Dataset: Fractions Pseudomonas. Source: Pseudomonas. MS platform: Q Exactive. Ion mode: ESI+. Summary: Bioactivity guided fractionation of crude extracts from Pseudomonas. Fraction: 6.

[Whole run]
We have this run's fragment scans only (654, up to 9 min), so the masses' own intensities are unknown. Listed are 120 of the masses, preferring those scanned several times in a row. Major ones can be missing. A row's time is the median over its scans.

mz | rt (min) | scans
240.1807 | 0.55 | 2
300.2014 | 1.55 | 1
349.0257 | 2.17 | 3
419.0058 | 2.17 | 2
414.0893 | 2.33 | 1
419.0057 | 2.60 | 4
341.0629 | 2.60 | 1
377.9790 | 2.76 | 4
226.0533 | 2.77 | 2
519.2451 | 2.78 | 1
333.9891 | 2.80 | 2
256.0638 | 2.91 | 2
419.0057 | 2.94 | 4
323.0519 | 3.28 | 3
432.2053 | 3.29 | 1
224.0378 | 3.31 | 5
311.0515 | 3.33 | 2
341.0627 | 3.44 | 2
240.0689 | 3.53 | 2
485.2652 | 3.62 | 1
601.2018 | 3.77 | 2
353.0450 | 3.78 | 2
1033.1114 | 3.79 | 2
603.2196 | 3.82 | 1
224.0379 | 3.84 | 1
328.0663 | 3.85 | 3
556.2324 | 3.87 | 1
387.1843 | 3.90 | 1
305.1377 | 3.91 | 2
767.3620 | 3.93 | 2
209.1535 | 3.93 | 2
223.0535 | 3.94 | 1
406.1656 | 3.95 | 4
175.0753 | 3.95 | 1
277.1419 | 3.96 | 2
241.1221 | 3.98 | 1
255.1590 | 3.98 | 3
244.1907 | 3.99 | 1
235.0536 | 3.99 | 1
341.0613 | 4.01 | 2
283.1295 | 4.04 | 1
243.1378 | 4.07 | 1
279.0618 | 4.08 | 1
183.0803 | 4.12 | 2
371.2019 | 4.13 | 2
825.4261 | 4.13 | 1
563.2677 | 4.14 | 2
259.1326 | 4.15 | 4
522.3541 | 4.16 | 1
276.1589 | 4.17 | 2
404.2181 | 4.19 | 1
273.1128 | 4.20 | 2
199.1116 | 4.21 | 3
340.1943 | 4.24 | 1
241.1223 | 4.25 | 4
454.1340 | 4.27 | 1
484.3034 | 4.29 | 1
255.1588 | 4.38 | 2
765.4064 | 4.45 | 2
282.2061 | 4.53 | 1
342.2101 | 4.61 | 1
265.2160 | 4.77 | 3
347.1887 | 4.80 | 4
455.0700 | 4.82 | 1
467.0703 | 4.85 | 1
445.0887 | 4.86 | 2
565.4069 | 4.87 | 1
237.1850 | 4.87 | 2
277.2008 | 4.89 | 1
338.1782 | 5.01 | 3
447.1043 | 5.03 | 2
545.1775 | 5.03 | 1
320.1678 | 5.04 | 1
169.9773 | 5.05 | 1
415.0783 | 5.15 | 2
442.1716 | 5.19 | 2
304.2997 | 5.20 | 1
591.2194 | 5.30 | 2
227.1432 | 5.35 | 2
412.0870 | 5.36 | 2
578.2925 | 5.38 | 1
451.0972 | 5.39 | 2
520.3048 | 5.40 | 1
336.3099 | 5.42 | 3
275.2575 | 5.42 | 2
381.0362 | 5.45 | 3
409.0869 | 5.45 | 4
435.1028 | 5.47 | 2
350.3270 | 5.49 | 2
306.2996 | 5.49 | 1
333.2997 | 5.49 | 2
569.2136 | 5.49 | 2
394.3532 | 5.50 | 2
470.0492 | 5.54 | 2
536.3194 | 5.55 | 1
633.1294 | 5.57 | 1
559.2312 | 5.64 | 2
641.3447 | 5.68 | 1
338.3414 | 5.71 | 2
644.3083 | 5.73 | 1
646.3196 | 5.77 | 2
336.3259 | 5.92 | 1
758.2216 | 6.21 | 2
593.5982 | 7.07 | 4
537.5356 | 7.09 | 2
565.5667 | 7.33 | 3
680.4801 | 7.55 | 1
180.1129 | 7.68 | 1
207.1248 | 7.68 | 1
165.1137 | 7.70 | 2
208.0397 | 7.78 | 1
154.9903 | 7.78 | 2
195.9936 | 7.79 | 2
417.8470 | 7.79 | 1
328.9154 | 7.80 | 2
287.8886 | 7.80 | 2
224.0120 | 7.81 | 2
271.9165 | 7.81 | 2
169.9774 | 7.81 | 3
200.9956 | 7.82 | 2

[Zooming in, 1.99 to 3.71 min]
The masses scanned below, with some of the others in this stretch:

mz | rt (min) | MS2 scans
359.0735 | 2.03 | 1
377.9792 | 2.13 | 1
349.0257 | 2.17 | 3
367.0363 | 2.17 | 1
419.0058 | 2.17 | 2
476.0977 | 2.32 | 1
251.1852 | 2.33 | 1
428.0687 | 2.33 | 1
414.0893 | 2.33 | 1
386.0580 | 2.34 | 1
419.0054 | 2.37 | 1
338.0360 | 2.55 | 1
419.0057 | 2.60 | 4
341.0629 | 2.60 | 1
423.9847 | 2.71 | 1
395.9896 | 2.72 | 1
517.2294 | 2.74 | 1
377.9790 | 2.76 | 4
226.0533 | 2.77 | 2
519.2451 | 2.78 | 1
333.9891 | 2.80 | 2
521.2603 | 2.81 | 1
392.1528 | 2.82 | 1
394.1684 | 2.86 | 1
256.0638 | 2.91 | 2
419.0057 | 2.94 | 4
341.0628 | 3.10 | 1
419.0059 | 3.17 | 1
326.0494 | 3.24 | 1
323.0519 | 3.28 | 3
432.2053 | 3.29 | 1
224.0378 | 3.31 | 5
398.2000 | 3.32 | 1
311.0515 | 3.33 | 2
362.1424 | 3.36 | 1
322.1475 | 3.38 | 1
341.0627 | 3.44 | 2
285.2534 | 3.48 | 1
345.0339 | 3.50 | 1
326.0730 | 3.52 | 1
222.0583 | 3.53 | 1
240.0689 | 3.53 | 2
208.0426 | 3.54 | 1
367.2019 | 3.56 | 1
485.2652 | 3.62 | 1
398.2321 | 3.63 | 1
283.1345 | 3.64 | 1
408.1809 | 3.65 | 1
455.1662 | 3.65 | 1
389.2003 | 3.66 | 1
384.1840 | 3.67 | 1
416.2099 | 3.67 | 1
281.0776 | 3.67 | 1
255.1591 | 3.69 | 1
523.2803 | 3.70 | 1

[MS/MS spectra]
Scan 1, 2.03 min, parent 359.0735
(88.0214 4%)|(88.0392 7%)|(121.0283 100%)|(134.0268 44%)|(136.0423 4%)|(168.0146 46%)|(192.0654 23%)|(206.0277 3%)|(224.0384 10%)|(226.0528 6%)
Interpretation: Ion C14H19N2O5S2+, likely [M+H]+ of C14H18N2O5S2; structure open.
Annotated peaks:
- 88.0392 C3H6NO2+
- 121.0283 C7H5O2+
- 134.0268 C4H8NO2S+
- 168.0146 C4H10NO2S2+
- 192.0654 C10H10NO3+
- 224.0384 C10H10NO3S+
- 226.0528 C10H12NO3S+

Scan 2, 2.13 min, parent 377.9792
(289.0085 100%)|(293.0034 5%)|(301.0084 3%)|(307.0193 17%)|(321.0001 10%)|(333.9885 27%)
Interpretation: Precursor loses CO2 to 333.9885. Candidate ion formulas, none certain: C16H13BrNO3S+ 0.21.

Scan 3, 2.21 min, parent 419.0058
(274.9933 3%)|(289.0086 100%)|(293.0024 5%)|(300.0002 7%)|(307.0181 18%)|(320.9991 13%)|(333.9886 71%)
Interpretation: Probably not a sample metabolite as such: iron adduct ion, FeC17H15O9+.

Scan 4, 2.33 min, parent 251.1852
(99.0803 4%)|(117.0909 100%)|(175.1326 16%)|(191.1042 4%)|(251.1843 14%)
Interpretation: Ion C12H27O5+, likely [M+H]+ of C12H26O5; structure open. Likely class: Organooxygen compounds.
Annotated peaks:
- 99.0803 C6H11O+
- 117.0909 C6H13O2+
- 175.1326 C9H19O3+ (C3H8O2 lost)
- 251.1843 C12H27O5+ precursor
Chance of each structure for C12H26O5 [M+H]+:
- CC(O)COCC(C)OC(C)COCC(C)O (29%)
- Tetrapropylene glycol, CC(O)COC(C)COC(C)COC(C)CO (18%)
- CC(O)COC(C)COCC(C)OCC(C)O (17%)
- 1-[2-[2-(2-hydroxypropoxy)propoxy]propoxy]propan-2-ol, CC(O)COCC(C)OCC(C)OCC(C)O (9%)
- 3-[3-[3-(3-hydroxypropoxy)propoxy]propoxy]propan-1-ol, OCCCOCCCOCCCOCCCO (9%)
- other (18%)

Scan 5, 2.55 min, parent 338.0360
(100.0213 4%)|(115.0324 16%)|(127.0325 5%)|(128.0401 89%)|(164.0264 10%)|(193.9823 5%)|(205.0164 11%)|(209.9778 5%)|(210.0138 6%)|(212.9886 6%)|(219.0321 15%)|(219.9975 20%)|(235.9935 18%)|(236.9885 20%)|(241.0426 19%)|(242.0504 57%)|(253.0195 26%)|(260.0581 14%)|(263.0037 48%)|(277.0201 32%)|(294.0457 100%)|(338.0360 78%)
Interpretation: Ion C14H13ClN3O3S+, likely [M+H]+ of C14H12ClN3O3S; structure open.
Annotated peaks:
- 100.0213 C4H6NS+
- 115.0324 C4H7N2S+
- 127.0325 C5H7N2S+
- 164.0264 C9H7ClN+
- 193.9823 C9H5ClNS+
- 205.0164 C10H6ClN2O+
- 209.9778 C9H5ClNOS+
- 210.0138 C10H9ClNS+
- 212.9886 C8H6ClN2OS+
- 219.0321 C11H8ClN2O+
- 219.9975 C11H7ClNS+
- 235.9935 C11H7ClNOS+
- 236.9885 C10H6ClN2OS+
- 241.0426 C13H9N2OS+ (CH4ClNO2 lost)
- 253.0195 C11H10ClN2OS+ (C3H3NO2 lost)
- 260.0581 C13H11ClN3O+ (CH2O2S lost)
- 263.0037 C12H8ClN2OS+ (C2H5NO2 lost)
- 277.0201 C13H10ClN2OS+ (CH3NO2 lost)
- 294.0457 C13H13ClN3OS+ (CO2 lost)
- 338.0360 C14H13ClN3O3S+ precursor

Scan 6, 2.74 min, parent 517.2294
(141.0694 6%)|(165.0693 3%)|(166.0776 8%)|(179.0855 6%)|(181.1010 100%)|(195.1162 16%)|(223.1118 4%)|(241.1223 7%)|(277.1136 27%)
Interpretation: Best ion formula, uncertain: C25H33N4O8+.
Annotated peaks:
- 141.0694 C11H9+
- 179.0855 C14H11+
- 181.1010 C14H13+
- 195.1162 C15H15+
- 241.1223 C16H17O2+
- 277.1136 C9H17N4O6+

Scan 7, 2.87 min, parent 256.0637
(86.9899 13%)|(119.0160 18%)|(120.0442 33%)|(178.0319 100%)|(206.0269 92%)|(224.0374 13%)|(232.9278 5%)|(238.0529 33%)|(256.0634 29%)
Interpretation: Ion C11H14NO4S+, likely [M+H]+ of C11H13NO4S; structure open.
Annotated peaks:
- 86.9899 C3H3OS+
- 119.0160 C4H7O2S+
- 120.0442 C7H6NO+
- 178.0319 C9H8NOS+ (C2H6O3 lost)
- 206.0269 C10H8NO2S+
- 224.0374 C10H10NO3S+ (CH4O lost)
- 238.0529 C11H12NO3S+ (H2O lost)
- 256.0634 C11H14NO4S+ precursor

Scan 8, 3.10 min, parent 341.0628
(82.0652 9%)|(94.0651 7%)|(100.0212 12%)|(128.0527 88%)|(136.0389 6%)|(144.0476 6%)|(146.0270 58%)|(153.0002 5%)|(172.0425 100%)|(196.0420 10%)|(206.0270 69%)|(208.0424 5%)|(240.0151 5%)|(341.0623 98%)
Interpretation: Ion C14H17N2O4S2+, likely [M+H]+ of C14H16N2O4S2; structure open. Likely class: Carboxylic acids and derivatives.
Annotated peaks:
- 82.0652 C5H8N+
- 94.0651 C6H8N+
- 100.0212 C4H6NS+
- 128.0527 C6H10NS+
- 136.0389 C7H6NO2+
- 144.0476 C6H10NOS+
- 146.0270 C5H8NO2S+
- 153.0002 C7H5O2S+
- 172.0425 C7H10NO2S+
- 196.0420 C9H10NO2S+
- 206.0270 C10H8NO2S+
- 208.0424 C10H10NO2S+
- 240.0151 C10H10NO2S2+
- 341.0623 C14H17N2O4S2+ precursor

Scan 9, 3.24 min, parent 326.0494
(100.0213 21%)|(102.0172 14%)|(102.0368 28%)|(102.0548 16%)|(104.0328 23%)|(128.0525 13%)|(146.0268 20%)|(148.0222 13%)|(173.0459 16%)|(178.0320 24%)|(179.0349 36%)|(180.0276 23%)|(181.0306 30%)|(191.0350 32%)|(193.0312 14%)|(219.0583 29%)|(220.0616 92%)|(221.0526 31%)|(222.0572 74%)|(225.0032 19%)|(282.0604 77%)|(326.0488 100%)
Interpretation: Precursor loses CO2 to 282.0604. Low-mass fragments fit 102.0548 C4H8NO2+.

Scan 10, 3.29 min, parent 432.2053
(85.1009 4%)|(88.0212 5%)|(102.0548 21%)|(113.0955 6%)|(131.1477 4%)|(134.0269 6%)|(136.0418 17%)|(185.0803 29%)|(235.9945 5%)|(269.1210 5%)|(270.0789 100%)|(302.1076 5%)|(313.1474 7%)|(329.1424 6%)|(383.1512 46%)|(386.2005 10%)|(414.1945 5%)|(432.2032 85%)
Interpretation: Ion C20H34NO7S+, likely [M+H]+ of C20H33NO7S; structure open.
Annotated peaks:
- 85.1009 C6H13+
- 88.0212 C3H6NS+
- 102.0548 C4H8NO2+
- 113.0955 C7H13O+
- 134.0269 C4H8NO2S+
- 136.0418 C4H10NO2S+
- 185.0803 C9H13O4+
- 269.1210 C14H21O3S+
- 270.0789 C12H16NO4S+
- 313.1474 C16H25O4S+
- 329.1424 C16H25O5S+
- 383.1512 C19H27O6S+
- 386.2005 C19H32NO5S+ (CH2O2 lost)
- 414.1945 C20H32NO6S+ (H2O lost)
- 432.2032 C20H34NO7S+ precursor

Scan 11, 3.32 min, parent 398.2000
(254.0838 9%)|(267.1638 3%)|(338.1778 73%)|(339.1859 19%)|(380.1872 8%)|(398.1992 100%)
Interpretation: Best ion formula, uncertain: C20H32NO5S+.
Annotated peaks:
- 254.0838 C12H16NO3S+
- 338.1778 C18H28NO3S+ (C2H4O2 lost)
- 339.1859 C18H29NO3S+•
- 380.1872 C20H30NO4S+ (H2O lost)
- 398.1992 C20H32NO5S+ precursor

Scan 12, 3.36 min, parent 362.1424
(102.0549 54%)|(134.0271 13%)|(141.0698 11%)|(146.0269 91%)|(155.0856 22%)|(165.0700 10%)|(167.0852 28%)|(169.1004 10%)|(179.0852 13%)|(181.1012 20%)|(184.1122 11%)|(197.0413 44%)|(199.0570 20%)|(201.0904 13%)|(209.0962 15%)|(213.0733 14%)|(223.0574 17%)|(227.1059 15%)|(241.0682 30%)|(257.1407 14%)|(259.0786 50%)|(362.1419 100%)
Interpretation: Level 4: C19H23NO4S | [M+H]+.
Annotated peaks:
- 102.0549 C4H8NO2+
- 134.0271 C4H8NO2S+
- 141.0698 C11H9+
- 146.0269 C5H8NO2S+
- 155.0856 C12H11+
- 165.0700 C13H9+
- 167.0852 C13H11+
- 169.1004 C13H13+
- 179.0852 C14H11+
- 181.1012 C14H13+
- 184.1122 C13H14N+
- 197.0413 C13H9S+
- 199.0570 C13H11S+
- 201.0904 C13H13O2+
- 209.0962 C15H13O+
- 213.0733 C14H13S+
- 227.1059 C15H15O2+
- 241.0682 C15H13OS+
- 257.1407 C16H19NO2+•
- 259.0786 C15H15O2S+
- 362.1419 C19H24NO4S+ precursor

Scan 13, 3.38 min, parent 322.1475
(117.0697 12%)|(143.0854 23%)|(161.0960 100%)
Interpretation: Candidate ion formulas, none certain: C17H24NO3S+ 0.55; C11H25NNaO8+ 0.20. Top candidate: [M+H]+ of C17H23NO3S. If C17H24NO3S+: assigned product ions: 161.0960 C11H13O+, 143.0854 C11H11+, 117.0697 C9H9+.

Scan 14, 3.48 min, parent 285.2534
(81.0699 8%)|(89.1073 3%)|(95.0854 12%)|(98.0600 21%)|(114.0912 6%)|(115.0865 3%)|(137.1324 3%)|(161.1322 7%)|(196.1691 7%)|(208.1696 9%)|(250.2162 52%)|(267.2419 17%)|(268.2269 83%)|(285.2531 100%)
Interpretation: Tentatively the lipid FA 12:1;O amide of putrescine (C16H32N2O2, [M+H]+).
Annotated peaks:
- 81.0699 C6H9+
- 95.0854 C7H11+
- 98.0600 C5H8NO+
- 114.0912 C6H12NO+
- 196.1691 C12H22NO+ (C4H11NO lost)
- 208.1696 C13H22NO+
- 250.2162 C16H28NO+ (H2O + NH3 lost)
- 267.2419 C16H31N2O+ (H2O lost)
- 268.2269 C16H30NO2+ (NH3 lost)
- 285.2531 C16H33N2O2+ precursor

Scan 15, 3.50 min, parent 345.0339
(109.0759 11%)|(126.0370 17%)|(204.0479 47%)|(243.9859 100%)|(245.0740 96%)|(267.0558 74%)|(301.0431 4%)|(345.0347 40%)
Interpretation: Ion C14H14N2NaO3S2+, likely [M+Na]+ of C14H14N2O3S2; structure open.
Annotated peaks:
- 109.0759 C6H9N2+
- 126.0370 C6H8NS+
- 204.0479 C11H10NOS+
- 243.9859 C10H7NNaOS2+
- 245.0740 C13H13N2OS+ (CHNaO2S lost)
- 267.0558 C13H12N2NaOS+ (CH2O2S lost)
- 301.0431 C13H14N2NaOS2+ (CO2 lost)
- 345.0347 C14H14N2NaO3S2+ precursor
Chance of each structure for C14H14N2O3S2 [M+Na]+:
- CN1C(C(=O)O)CSC1c1csc(-c2ccccc2O)n1 (42%)
- other (58%)

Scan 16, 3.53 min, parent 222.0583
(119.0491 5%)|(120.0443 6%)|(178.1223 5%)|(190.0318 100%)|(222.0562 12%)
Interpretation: Ion C11H12NO2S+, likely [M+H]+ of C11H11NO2S; structure open.
Annotated peaks:
- 119.0491 C8H7O+
- 120.0443 C7H6NO+
- 190.0318 C10H8NOS+ (CH4O lost)
- 222.0562 C11H12NO2S+ precursor
Chance of each structure for C11H11NO2S [M+H]+:
- 2-[4-(methoxymethyl)-1,3-thiazol-2-yl]phenol, COCc1csc(-c2ccccc2O)n1 (7%)
- 4-[4-(methoxymethyl)-1,3-thiazol-2-yl]phenol, COCc1csc(-c2ccc(O)cc2)n1 (6%)
- other (87%)

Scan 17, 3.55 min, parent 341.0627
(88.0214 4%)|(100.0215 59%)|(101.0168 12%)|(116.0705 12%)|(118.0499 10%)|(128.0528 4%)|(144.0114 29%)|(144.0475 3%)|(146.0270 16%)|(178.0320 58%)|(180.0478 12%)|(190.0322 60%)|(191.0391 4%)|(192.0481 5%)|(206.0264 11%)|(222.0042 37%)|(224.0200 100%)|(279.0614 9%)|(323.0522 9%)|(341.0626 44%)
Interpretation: Ion C14H17N2O4S2+, likely [M+H]+ of C14H16N2O4S2; structure open. Likely class: Carboxylic acids and derivatives.
Annotated peaks:
- 88.0214 C3H6NS+
- 100.0215 C4H6NS+
- 101.0168 C3H5N2S+
- 116.0705 C5H10NO2+
- 118.0499 C4H8NO3+
- 144.0114 C5H6NO2S+
- 146.0270 C5H8NO2S+
- 178.0320 C9H8NOS+
- 180.0478 C9H10NOS+
- 190.0322 C10H8NOS+
- 192.0481 C10H10NOS+
- 206.0264 C10H8NO2S+
- 222.0042 C10H8NOS2+
- 224.0200 C10H10NOS2+
- 279.0614 C13H15N2OS2+ (CH2O3 lost)
- 323.0522 C14H15N2O3S2+ (H2O lost)
- 341.0626 C14H17N2O4S2+ precursor

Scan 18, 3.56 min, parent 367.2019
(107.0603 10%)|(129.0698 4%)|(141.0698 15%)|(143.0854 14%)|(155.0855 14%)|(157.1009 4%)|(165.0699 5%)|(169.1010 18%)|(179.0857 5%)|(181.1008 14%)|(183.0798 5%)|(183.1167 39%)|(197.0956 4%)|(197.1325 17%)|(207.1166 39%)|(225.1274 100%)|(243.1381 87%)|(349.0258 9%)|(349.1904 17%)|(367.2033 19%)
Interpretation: Ion C22H27N2O3+, likely [M+H]+ of C22H26N2O3; structure open.
Annotated peaks:
- 107.0603 C6H7N2+
- 141.0698 C11H9+
- 143.0854 C11H11+
- 155.0855 C12H11+
- 157.1009 C12H13+
- 165.0699 C13H9+
- 169.1010 C13H13+
- 179.0857 C14H11+
- 181.1008 C14H13+
- 183.0798 C13H11O+
- 183.1167 C14H15+
- 197.1325 C15H17+
- 207.1166 C16H15+
- 225.1274 C16H17O+
- 243.1381 C16H19O2+
- 349.1904 C22H25N2O2+ (H2O lost)
- 367.2033 C22H27N2O3+ precursor

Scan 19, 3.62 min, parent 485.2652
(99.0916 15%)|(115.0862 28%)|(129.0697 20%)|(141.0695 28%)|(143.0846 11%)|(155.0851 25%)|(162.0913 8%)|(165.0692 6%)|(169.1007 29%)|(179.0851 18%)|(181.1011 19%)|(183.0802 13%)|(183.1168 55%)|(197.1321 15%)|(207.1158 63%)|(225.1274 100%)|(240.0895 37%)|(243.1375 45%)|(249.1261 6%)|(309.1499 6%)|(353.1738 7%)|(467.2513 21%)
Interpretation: Best ion formula, uncertain: C27H37N2O6+.
Annotated peaks:
- 99.0916 C5H11N2+
- 115.0862 C5H11N2O+
- 129.0697 C10H9+
- 141.0695 C11H9+
- 143.0846 C11H11+
- 155.0851 C12H11+
- 162.0913 C10H12NO+
- 165.0692 C13H9+
- 169.1007 C13H13+
- 179.0851 C14H11+
- 181.1011 C14H13+
- 183.0802 C13H11O+
- 183.1168 C14H15+
- 197.1321 C15H17+
- 207.1158 C16H15+
- 225.1274 C16H17O+
- 240.0895 C14H12N2O2+•
- 243.1375 C16H19O2+
- 249.1261 C18H17O+
- 309.1499 C20H21O3+
- 353.1738 C22H25O4+
- 467.2513 C27H35N2O5+ (H2O lost)

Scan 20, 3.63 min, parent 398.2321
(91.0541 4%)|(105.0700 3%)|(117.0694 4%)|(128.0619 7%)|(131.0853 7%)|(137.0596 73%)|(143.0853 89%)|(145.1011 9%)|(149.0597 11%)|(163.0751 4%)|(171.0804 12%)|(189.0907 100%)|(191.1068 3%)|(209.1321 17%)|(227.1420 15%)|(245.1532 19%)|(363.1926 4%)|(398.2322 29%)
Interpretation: Ion formula C24H32NO4+; adduct and structure open.
Annotated peaks:
- 131.0853 C10H11+
- 137.0596 C8H9O2+
- 143.0853 C11H11+
- 145.1011 C11H13+
- 149.0597 C9H9O2+
- 171.0804 C12H11O+
- 189.0907 C12H13O2+
- 209.1321 C16H17+
- 227.1420 C16H19O+
- 245.1532 C16H21O2+
- 398.2322 C24H32NO4+ precursor

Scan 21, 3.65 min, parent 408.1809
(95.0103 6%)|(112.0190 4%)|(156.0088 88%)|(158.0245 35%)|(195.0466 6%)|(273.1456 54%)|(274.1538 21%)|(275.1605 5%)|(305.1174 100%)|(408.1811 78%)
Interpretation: Candidate ion formulas, none certain: C19H31NNaO5S+ 0.24.

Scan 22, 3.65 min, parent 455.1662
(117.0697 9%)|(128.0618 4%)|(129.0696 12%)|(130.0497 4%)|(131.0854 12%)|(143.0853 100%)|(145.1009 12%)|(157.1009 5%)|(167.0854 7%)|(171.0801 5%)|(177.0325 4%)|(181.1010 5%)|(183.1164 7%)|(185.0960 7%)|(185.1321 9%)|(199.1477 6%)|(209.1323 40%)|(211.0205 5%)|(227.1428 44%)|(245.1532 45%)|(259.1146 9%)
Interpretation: Low-mass fragments fit 145.1009 C11H13+, 143.0853 C11H11+, 131.0854 C10H11+, 129.0696 C10H9+, 117.0697 C9H9+. Candidate ion formulas, none certain: C20H27N2O10+ 0.48.

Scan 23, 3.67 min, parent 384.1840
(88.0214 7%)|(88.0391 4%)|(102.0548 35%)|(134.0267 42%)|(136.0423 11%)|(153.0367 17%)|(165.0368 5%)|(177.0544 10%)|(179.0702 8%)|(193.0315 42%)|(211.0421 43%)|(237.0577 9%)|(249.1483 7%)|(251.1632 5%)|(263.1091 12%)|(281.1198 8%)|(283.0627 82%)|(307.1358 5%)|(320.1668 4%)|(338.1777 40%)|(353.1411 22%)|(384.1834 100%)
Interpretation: Best ion formula, uncertain: C19H30NO5S+.
Annotated peaks:
- 88.0214 C3H6NS+
- 88.0391 C3H6NO2+
- 102.0548 C4H8NO2+
- 134.0267 C4H8NO2S+
- 136.0423 C4H10NO2S+
- 153.0367 C8H9OS+
- 165.0368 C9H9OS+
- 177.0544 C10H9O3+
- 179.0702 C10H11O3+
- 193.0315 C10H9O2S+
- 211.0421 C10H11O3S+
- 237.0577 C12H13O3S+
- 249.1483 C15H21O3+
- 251.1632 C15H23O3+
- 263.1091 C15H19O2S+
- 281.1198 C15H21O3S+
- 283.0627 C13H15O5S+
- 307.1358 C17H23O3S+ (C2H7NO2 lost)
- 320.1668 C18H26NO2S+ (CH2O2 + H2O lost)
- 338.1777 C18H28NO3S+ (CH2O2 lost)
- 353.1411 C18H25O5S+ (CH5N lost)
- 384.1834 C19H30NO5S+ precursor

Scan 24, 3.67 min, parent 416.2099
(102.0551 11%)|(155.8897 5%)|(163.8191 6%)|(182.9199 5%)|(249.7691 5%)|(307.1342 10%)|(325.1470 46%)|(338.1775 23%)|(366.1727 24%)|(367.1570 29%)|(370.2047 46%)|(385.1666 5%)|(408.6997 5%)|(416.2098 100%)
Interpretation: Precursor loses CH5N to 385.1666, CH2O2 to 370.2047, C3H9NO2 to 325.1470. Candidate ion formulas, none certain: C20H34NO6S+ 0.69; C22H31N3O3P+ 0.23. Top candidate: [M+H]+ of C20H33NO6S. If C20H34NO6S+: peaks explained: 385.1666 C19H29O6S+, 370.2047 C19H32NO4S+, 367.1570 C19H27O5S+, 366.1727 C19H28NO4S+, 338.1775 C18H28NO3S+, 325.1470 C17H25O4S+, 102.0551 C4H8NO2+.

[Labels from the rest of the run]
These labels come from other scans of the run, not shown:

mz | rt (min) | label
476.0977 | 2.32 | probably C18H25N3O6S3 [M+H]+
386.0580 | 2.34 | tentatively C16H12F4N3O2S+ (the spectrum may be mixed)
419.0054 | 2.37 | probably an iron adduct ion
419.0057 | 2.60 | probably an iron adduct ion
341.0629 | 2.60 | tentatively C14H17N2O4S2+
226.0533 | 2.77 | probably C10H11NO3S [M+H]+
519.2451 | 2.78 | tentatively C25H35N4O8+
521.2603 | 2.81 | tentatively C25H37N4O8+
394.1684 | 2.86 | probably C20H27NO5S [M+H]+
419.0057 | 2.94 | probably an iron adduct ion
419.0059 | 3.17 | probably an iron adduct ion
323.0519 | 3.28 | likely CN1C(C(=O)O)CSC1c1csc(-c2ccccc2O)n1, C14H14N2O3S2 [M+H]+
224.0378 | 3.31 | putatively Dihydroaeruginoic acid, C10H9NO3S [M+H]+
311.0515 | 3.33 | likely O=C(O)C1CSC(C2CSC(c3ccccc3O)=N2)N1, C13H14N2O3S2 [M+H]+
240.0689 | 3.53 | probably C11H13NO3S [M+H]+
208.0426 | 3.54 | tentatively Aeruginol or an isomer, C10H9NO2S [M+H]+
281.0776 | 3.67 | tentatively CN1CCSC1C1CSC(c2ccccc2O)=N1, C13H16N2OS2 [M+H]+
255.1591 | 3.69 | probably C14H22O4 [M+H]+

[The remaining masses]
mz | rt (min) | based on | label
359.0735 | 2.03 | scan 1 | probably C14H18N2O5S2 [M+H]+
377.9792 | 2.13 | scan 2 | unassigned
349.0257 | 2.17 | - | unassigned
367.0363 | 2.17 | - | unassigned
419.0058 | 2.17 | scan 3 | probably an iron adduct ion
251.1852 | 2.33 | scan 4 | probably C12H26O5 [M+H]+
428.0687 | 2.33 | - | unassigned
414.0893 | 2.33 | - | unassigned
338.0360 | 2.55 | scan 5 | probably C14H12ClN3O3S [M+H]+
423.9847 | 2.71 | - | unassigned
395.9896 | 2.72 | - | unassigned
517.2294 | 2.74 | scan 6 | tentatively C25H33N4O8+
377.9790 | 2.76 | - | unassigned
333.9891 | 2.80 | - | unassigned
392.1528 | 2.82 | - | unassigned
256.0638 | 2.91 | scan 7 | probably C11H13NO4S [M+H]+
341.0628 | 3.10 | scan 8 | probably C14H16N2O4S2 [M+H]+
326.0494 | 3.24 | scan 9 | unassigned
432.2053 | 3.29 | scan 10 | probably C20H33NO7S [M+H]+
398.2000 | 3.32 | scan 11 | tentatively C20H32NO5S+
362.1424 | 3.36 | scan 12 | probably C19H23NO4S [M+H]+
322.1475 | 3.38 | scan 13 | unassigned
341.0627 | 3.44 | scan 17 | probably C14H16N2O4S2 [M+H]+
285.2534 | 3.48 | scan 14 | tentatively FA 12:1;O amide of putrescine, C16H32N2O2 [M+H]+
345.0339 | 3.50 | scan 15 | probably C14H14N2O3S2 [M+Na]+
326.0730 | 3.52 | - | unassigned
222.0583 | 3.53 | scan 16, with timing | probably [M+H-H2O]+ of the molecule that gives 240.0689 (C11H13NO3S)
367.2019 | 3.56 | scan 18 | probably C22H26N2O3 [M+H]+
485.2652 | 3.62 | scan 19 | tentatively C27H37N2O6+
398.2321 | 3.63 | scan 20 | C24H32NO4+
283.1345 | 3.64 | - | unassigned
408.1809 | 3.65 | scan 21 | unassigned
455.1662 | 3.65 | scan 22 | unassigned
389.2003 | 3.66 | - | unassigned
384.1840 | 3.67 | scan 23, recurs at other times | tentatively C19H30NO5S+ (perhaps background, or a peak's tail)
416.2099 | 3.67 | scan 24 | unassigned
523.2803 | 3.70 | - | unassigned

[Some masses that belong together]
- At 3.53 min, 2 masses probably come from one molecule, C11H13NO3S: 240.0689 [M+H]+ and 222.0583 [M+H-H2O]+.